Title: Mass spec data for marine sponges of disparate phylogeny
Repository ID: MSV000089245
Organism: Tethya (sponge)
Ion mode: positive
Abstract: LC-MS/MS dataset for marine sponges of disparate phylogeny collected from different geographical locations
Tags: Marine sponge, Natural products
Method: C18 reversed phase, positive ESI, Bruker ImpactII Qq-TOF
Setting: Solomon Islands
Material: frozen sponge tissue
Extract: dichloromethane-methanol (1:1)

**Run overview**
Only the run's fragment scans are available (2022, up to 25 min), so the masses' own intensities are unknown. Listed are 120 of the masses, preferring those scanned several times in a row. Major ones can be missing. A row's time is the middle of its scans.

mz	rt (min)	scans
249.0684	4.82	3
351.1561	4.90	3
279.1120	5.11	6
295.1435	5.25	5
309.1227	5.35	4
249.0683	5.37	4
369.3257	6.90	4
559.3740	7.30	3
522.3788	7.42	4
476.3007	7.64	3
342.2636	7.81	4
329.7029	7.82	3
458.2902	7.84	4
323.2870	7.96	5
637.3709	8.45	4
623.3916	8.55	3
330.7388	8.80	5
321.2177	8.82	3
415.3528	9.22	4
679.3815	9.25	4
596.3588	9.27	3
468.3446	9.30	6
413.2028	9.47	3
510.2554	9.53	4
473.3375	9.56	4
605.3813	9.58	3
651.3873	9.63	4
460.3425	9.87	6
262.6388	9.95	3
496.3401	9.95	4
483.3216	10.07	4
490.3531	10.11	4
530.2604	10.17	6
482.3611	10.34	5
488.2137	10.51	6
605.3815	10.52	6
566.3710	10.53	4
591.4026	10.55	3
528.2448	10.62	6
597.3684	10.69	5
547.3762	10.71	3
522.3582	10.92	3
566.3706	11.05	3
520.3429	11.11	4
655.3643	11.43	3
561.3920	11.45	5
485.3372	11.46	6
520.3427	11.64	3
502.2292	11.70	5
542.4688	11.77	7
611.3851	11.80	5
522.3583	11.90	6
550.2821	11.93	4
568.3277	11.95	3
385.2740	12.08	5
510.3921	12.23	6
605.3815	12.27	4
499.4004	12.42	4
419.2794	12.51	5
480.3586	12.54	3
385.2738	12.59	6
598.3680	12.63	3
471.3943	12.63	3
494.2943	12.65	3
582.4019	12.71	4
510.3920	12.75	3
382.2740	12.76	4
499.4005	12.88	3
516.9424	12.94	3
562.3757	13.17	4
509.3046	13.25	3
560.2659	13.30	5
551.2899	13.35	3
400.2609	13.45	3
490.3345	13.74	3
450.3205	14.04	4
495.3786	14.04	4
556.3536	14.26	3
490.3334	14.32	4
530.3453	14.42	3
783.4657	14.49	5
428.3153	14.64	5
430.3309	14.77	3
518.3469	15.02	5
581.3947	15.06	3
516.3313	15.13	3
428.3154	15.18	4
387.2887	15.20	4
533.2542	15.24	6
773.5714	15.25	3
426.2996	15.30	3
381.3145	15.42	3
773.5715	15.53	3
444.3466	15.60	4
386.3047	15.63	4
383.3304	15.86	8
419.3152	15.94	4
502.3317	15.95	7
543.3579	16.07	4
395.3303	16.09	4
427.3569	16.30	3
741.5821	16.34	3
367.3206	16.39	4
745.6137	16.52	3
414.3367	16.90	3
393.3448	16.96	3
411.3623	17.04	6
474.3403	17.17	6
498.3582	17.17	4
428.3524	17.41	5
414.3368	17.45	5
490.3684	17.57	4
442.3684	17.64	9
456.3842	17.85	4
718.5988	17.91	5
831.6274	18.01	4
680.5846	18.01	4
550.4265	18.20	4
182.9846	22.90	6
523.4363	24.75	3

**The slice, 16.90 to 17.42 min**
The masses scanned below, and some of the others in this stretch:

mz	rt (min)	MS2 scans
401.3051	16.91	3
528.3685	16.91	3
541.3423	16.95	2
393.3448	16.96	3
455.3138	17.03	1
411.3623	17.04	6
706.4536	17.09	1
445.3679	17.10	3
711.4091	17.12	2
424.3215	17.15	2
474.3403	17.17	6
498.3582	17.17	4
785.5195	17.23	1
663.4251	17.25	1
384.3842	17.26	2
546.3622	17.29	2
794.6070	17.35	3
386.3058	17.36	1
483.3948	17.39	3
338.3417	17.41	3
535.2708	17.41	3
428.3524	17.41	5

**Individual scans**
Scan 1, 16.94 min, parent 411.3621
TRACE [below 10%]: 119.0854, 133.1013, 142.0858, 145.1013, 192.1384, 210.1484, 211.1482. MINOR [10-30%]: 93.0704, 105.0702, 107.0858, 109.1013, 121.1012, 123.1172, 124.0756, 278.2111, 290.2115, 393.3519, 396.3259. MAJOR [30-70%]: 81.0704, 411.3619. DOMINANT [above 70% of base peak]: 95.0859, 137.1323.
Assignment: Likely formula C29H46O ([M+H]+, ion C29H47O+).
Fragment ions:
- 81.0704 C6H9+
- 93.0704 C7H9+
- 95.0859 C7H11+
- 105.0702 C8H9+
- 107.0858 C8H11+
- 109.1013 C8H13+
- 119.0854 C9H11+
- 145.1013 C11H13+
- 211.1482 C16H19+
- 393.3519 C29H45+ (loss of H2O)
- 411.3619 C29H47O+ precursor

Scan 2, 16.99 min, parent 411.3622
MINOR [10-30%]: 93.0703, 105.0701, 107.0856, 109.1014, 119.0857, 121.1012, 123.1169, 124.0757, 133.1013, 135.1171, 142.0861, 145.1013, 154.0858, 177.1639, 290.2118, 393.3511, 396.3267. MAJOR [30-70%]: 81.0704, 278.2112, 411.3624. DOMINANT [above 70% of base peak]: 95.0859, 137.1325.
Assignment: Composition C29H47O+; not identified further.
Fragment ions:
- 81.0704 C6H9+
- 93.0703 C7H9+
- 95.0859 C7H11+
- 105.0701 C8H9+
- 107.0856 C8H11+
- 109.1014 C8H13+
- 119.0857 C9H11+
- 145.1013 C11H13+
- 177.1639 C13H21+
- 393.3511 C29H45+ (loss of H2O)
- 411.3624 C29H47O+ precursor

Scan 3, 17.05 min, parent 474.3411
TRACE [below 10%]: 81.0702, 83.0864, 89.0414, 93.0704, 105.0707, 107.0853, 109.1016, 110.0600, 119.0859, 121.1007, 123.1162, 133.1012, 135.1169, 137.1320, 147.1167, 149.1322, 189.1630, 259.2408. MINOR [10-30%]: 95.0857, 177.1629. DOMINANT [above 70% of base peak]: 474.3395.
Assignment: Candidate ion formulas, none certain: C25H48NO7+ 0.58. If C25H48NO7+: assigned product ions: 259.2408 C19H31+, 189.1630 C14H21+, 177.1629 C13H21+, 149.1322 C11H17+, 147.1167 C11H15+, 119.0859 C9H11+, 110.0600 C6H8NO+, 109.1016 C8H13+, 107.0853 C8H11+, 105.0707 C8H9+, 95.0857 C7H11+, 93.0704 C7H9+, 83.0864 C6H11+, 81.0702 C6H9+. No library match.

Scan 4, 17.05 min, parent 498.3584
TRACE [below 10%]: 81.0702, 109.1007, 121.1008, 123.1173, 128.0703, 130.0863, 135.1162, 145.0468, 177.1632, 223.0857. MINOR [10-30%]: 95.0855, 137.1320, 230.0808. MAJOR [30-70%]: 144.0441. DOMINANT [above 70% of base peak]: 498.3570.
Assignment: Best ion formula, uncertain: C31H48NO4+. This scan alone may not settle the call.
Fragment ions:
- 81.0702 C6H9+
- 95.0855 C7H11+
- 109.1007 C8H13+
- 128.0703 C6H10NO2+
- 130.0863 C6H12NO2+
- 144.0441 C9H6NO+
- 177.1632 C13H21+
- 230.0808 C13H12NO3+
- 498.3570 C31H48NO4+ precursor

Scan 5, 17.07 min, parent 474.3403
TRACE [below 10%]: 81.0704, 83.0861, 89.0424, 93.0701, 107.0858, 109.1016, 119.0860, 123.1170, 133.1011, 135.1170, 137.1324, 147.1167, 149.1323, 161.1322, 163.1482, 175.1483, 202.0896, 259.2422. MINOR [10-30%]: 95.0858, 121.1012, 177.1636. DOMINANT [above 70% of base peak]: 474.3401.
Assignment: Best formula C25H44O7 as [M+NH4]+; not identified further.
Fragment ions:
- 81.0704 C6H9+
- 83.0861 C6H11+
- 93.0701 C7H9+
- 95.0858 C7H11+
- 107.0858 C8H11+
- 109.1016 C8H13+
- 119.0860 C9H11+
- 147.1167 C11H15+
- 149.1323 C11H17+
- 161.1322 C12H17+
- 163.1482 C12H19+
- 175.1483 C13H19+
- 177.1636 C13H21+
- 259.2422 C19H31+
- 474.3401 C25H48NO7+ precursor

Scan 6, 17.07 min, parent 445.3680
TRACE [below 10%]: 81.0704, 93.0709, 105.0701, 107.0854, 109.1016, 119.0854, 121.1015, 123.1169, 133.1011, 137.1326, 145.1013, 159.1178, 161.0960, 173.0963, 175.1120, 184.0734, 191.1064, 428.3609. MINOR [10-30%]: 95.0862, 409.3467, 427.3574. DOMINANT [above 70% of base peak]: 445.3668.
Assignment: Composition C29H49O3+; not identified further. Likely class: Steroids and steroid derivatives.
Fragment ions:
- 81.0704 C6H9+
- 93.0709 C7H9+
- 95.0862 C7H11+
- 105.0701 C8H9+
- 107.0854 C8H11+
- 109.1016 C8H13+
- 119.0854 C9H11+
- 145.1013 C11H13+
- 159.1178 C12H15+
- 161.0960 C11H13O+
- 173.0963 C12H13O+
- 175.1120 C12H15O+
- 191.1064 C12H15O2+
- 409.3467 C29H45O+ (loss of 2 H2O)
- 427.3574 C29H47O2+ (loss of H2O)
- 445.3668 C29H49O3+ precursor

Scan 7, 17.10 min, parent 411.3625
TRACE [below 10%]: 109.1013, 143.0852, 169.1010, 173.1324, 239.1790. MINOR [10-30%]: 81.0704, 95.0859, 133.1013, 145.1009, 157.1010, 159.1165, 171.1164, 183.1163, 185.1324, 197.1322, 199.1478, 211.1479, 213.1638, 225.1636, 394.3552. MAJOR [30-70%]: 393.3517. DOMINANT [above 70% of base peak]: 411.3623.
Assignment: Composition C29H47O+; not identified further. Likely class: Steroids and steroid derivatives.
Fragment ions:
- 81.0704 C6H9+
- 95.0859 C7H11+
- 109.1013 C8H13+
- 143.0852 C11H11+
- 145.1009 C11H13+
- 157.1010 C12H13+
- 159.1165 C12H15+
- 169.1010 C13H13+
- 171.1164 C13H15+
- 173.1324 C13H17+
- 183.1163 C14H15+
- 185.1324 C14H17+
- 197.1322 C15H17+
- 199.1478 C15H19+
- 211.1479 C16H19+
- 213.1638 C16H21+
- 225.1636 C17H21+
- 239.1790 C18H23+
- 393.3517 C29H45+ (loss of H2O)
- 411.3623 C29H47O+ precursor

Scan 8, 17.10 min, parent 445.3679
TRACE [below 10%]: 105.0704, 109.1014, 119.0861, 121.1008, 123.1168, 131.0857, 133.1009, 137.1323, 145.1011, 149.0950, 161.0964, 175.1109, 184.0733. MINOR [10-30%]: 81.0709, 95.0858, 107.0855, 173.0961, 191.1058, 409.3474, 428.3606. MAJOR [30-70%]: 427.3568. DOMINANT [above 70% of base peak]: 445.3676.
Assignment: Likely formula C29H48O3 ([M+H]+, ion C29H49O3+). Likely class: Steroids and steroid derivatives.
Fragment ions:
- 81.0709 C6H9+
- 95.0858 C7H11+
- 105.0704 C8H9+
- 107.0855 C8H11+
- 109.1014 C8H13+
- 119.0861 C9H11+
- 131.0857 C10H11+
- 145.1011 C11H13+
- 149.0950 C10H13O+
- 161.0964 C11H13O+
- 173.0961 C12H13O+
- 175.1109 C12H15O+
- 191.1058 C12H15O2+
- 409.3474 C29H45O+ (loss of 2 H2O)
- 427.3568 C29H47O2+ (loss of H2O)
- 445.3676 C29H49O3+ precursor

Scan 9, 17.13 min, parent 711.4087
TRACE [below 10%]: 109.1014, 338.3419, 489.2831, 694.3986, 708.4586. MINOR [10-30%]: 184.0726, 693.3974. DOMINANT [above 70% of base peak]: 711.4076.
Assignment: Losses from the precursor: H2O to 693.3974. Fragments with one fitting formula: 109.1014 C8H13+. Candidate ion formulas, none certain: C36H59N2O12+ 0.11. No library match.

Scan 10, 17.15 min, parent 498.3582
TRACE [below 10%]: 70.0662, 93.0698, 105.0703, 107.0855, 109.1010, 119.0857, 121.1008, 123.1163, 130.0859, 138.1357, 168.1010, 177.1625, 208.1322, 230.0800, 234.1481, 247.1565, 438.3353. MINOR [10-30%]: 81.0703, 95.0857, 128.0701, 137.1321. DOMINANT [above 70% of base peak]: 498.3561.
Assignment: Likely formula C31H47NO4 ([M+H]+, ion C31H48NO4+).
Fragment ions:
- 70.0662 C4H8N+
- 81.0703 C6H9+
- 93.0698 C7H9+
- 95.0857 C7H11+
- 105.0703 C8H9+
- 107.0855 C8H11+
- 109.1010 C8H13+
- 119.0857 C9H11+
- 128.0701 C6H10NO2+
- 130.0859 C6H12NO2+
- 168.1010 C9H14NO2+
- 177.1625 C13H21+
- 208.1322 C12H18NO2+
- 230.0800 C13H12NO3+
- 234.1481 C14H20NO2+
- 438.3353 C29H44NO2+ (loss of C2H4O2)
- 498.3561 C31H48NO4+ precursor

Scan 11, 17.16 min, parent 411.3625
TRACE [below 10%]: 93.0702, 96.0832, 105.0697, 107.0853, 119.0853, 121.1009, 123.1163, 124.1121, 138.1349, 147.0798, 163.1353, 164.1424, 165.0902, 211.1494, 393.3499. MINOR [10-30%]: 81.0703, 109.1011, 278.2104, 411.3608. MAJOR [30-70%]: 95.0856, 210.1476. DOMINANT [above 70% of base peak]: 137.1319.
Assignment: Composition C29H47O+; not identified further. This scan alone may not settle the call.
Fragment ions:
- 81.0703 C6H9+
- 93.0702 C7H9+
- 95.0856 C7H11+
- 105.0697 C8H9+
- 107.0853 C8H11+
- 109.1011 C8H13+
- 119.0853 C9H11+
- 147.0798 C10H11O+
- 411.3608 C29H47O+ precursor

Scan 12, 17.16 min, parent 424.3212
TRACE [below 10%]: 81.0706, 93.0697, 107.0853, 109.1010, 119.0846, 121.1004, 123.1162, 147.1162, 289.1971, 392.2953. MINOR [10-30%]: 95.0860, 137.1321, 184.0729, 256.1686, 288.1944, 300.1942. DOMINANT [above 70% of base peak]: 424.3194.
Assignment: Losses from the precursor: CH4O to 392.2953. Candidate ion formulas, none certain: C28H42NO2+ 0.80. If C28H42NO2+: peaks explained: 392.2953 C27H38NO+, 300.1942 C19H26NO2+, 288.1944 C18H26NO2+, 256.1686 C17H22NO+, 147.1162 C11H15+, 119.0846 C9H11+, 109.1010 C8H13+, 107.0853 C8H11+, 95.0860 C7H11+, 93.0697 C7H9+, 81.0706 C6H9+. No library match.

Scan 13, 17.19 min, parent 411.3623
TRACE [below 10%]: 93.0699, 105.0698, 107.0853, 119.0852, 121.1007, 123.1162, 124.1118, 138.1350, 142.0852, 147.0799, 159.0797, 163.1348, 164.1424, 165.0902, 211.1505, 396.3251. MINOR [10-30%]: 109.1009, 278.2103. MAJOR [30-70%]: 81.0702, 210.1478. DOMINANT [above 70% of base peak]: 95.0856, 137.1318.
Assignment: Best ion formula, uncertain: C29H47O+.
Fragment ions:
- 81.0702 C6H9+
- 93.0699 C7H9+
- 95.0856 C7H11+
- 105.0698 C8H9+
- 107.0853 C8H11+
- 109.1009 C8H13+
- 119.0852 C9H11+
- 147.0799 C10H11O+

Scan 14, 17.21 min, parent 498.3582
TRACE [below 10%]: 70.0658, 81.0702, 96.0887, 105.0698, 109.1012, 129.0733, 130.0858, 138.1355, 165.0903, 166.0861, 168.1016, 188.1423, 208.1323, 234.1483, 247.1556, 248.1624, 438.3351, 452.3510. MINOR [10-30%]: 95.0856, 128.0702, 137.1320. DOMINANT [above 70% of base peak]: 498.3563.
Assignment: Likely formula C31H47NO4 ([M+H]+, ion C31H48NO4+).
Fragment ions:
- 70.0658 C4H8N+
- 81.0702 C6H9+
- 95.0856 C7H11+
- 105.0698 C8H9+
- 109.1012 C8H13+
- 128.0702 C6H10NO2+
- 130.0858 C6H12NO2+
- 165.0903 C10H13O2+
- 166.0861 C9H12NO2+
- 168.1016 C9H14NO2+
- 188.1423 C13H18N+
- 208.1323 C12H18NO2+
- 234.1483 C14H20NO2+
- 248.1624 C15H22NO2+
- 438.3351 C29H44NO2+ (loss of C2H4O2)
- 452.3510 C30H46NO2+ (loss of CH2O2)
- 498.3563 C31H48NO4+ precursor

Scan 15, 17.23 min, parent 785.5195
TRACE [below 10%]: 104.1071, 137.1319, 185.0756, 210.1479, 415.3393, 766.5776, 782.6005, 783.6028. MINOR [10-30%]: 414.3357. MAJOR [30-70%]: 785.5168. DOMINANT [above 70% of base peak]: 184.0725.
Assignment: Fragments with one fitting formula: 104.1071 C5H14NO+. Formula: undetermined. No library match.

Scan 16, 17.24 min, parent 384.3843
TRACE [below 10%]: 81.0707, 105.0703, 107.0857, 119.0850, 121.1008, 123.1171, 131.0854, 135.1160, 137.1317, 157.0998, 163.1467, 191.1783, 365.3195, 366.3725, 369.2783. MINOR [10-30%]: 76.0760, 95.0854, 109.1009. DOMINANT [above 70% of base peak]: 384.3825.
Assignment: Likely formula C24H49NO2 ([M+H]+, ion C24H50NO2+).
Fragment ions:
- 76.0760 C3H10NO+
- 81.0707 C6H9+
- 95.0854 C7H11+
- 105.0703 C8H9+
- 107.0857 C8H11+
- 109.1009 C8H13+
- 119.0850 C9H11+
- 163.1467 C12H19+
- 191.1783 C14H23+
- 366.3725 C24H48NO+ (loss of H2O)
- 384.3825 C24H50NO2+ precursor
Chance of each structure for C24H49NO2 [M+H]+:
- 0.34 N-(3-hydroxypropyl)henicosanamide, CCCCCCCCCCCCCCCCCCCCC(=O)NCCCO
- 0.66 not listed

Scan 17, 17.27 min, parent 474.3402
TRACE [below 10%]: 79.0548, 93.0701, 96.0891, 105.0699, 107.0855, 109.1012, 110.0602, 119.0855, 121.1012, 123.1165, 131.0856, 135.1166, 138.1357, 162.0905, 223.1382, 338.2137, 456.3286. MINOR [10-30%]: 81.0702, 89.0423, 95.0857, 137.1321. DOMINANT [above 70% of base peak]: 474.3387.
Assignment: Fragments with one fitting formula: 131.0856 C10H11+, 119.0855 C9H11+, 109.1012 C8H13+, 107.0855 C8H11+, 105.0699 C8H9+, 95.0857 C7H11+, 93.0701 C7H9+, 81.0702 C6H9+, 79.0548 C6H7+. Candidate ion formulas, none certain: C29H48NO2S+ 0.30. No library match.

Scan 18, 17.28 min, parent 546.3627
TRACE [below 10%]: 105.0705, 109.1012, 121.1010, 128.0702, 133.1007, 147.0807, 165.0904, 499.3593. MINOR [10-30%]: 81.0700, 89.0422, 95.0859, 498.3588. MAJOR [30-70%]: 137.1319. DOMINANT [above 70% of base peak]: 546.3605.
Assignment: Losses from the precursor: CH4S to 498.3588. Fragments with one fitting formula: 109.1012 C8H13+, 105.0705 C8H9+, 95.0859 C7H11+, 81.0700 C6H9+. Formula: undetermined. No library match.

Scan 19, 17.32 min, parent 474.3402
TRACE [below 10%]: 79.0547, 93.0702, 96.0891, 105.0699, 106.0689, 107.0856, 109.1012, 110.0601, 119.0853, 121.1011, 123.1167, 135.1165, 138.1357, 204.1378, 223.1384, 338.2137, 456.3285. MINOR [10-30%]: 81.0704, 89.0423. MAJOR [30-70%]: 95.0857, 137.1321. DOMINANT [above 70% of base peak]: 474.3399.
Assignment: Fragments with one fitting formula: 119.0853 C9H11+, 109.1012 C8H13+, 107.0856 C8H11+, 105.0699 C8H9+, 95.0857 C7H11+, 93.0702 C7H9+, 81.0704 C6H9+, 79.0547 C6H7+. Candidate ion formulas, none certain: C29H48NO2S+ 0.30. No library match.

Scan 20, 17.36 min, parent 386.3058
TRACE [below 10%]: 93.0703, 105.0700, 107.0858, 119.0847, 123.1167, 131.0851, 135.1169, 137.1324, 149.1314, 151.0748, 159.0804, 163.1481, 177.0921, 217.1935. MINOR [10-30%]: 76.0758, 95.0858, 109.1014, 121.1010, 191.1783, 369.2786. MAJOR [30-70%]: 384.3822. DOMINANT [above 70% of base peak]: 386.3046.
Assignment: Likely formula C25H39NO2 ([M+H]+, ion C25H40NO2+).
Fragment ions:
- 76.0758 C3H10NO+
- 93.0703 C7H9+
- 95.0858 C7H11+
- 105.0700 C8H9+
- 107.0858 C8H11+
- 109.1014 C8H13+
- 119.0847 C9H11+
- 131.0851 C10H11+
- 149.1314 C11H17+
- 151.0748 C9H11O2+
- 159.0804 C11H11O+
- 163.1481 C12H19+
- 177.0921 C11H13O2+
- 191.1783 C14H23+
- 217.1935 C16H25+
- 369.2786 C25H37O2+ (loss of NH3)
- 386.3046 C25H40NO2+ precursor

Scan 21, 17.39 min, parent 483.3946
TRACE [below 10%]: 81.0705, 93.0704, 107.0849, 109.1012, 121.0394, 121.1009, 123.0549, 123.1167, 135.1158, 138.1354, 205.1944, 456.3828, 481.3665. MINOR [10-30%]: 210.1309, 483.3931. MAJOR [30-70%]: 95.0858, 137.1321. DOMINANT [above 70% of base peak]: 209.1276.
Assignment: Candidate ion formulas, none certain: C31H51N2O2+ 0.58. The first would be C31H50N2O2 as [M+H]+. If C31H51N2O2+: assigned ions: 209.1276 C11H17N2O2+, 121.0394 C6H5N2O+, 109.1012 C8H13+, 95.0858 C7H11+, 81.0705 C6H9+. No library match.

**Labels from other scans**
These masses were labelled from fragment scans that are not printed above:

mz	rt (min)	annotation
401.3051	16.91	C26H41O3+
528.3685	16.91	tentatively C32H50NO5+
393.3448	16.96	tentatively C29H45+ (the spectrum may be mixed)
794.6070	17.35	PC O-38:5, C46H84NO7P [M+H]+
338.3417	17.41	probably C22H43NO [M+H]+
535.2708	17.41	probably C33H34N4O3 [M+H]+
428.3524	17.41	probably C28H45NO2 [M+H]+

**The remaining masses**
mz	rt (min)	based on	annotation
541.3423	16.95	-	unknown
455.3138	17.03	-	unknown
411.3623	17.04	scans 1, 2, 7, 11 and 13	probably C29H46O [M+H]+
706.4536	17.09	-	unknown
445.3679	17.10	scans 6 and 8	probably C29H48O3 [M+H]+
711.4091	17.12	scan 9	unknown
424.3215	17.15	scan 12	unknown
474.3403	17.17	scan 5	probably C25H44O7 [M+NH4]+
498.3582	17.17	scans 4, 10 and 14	probably C31H47NO4 [M+H]+
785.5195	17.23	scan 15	unknown
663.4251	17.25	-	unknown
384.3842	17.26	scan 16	probably C24H49NO2 [M+H]+
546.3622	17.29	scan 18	unknown
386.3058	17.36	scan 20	probably C25H39NO2 [M+H]+
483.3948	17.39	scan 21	unknown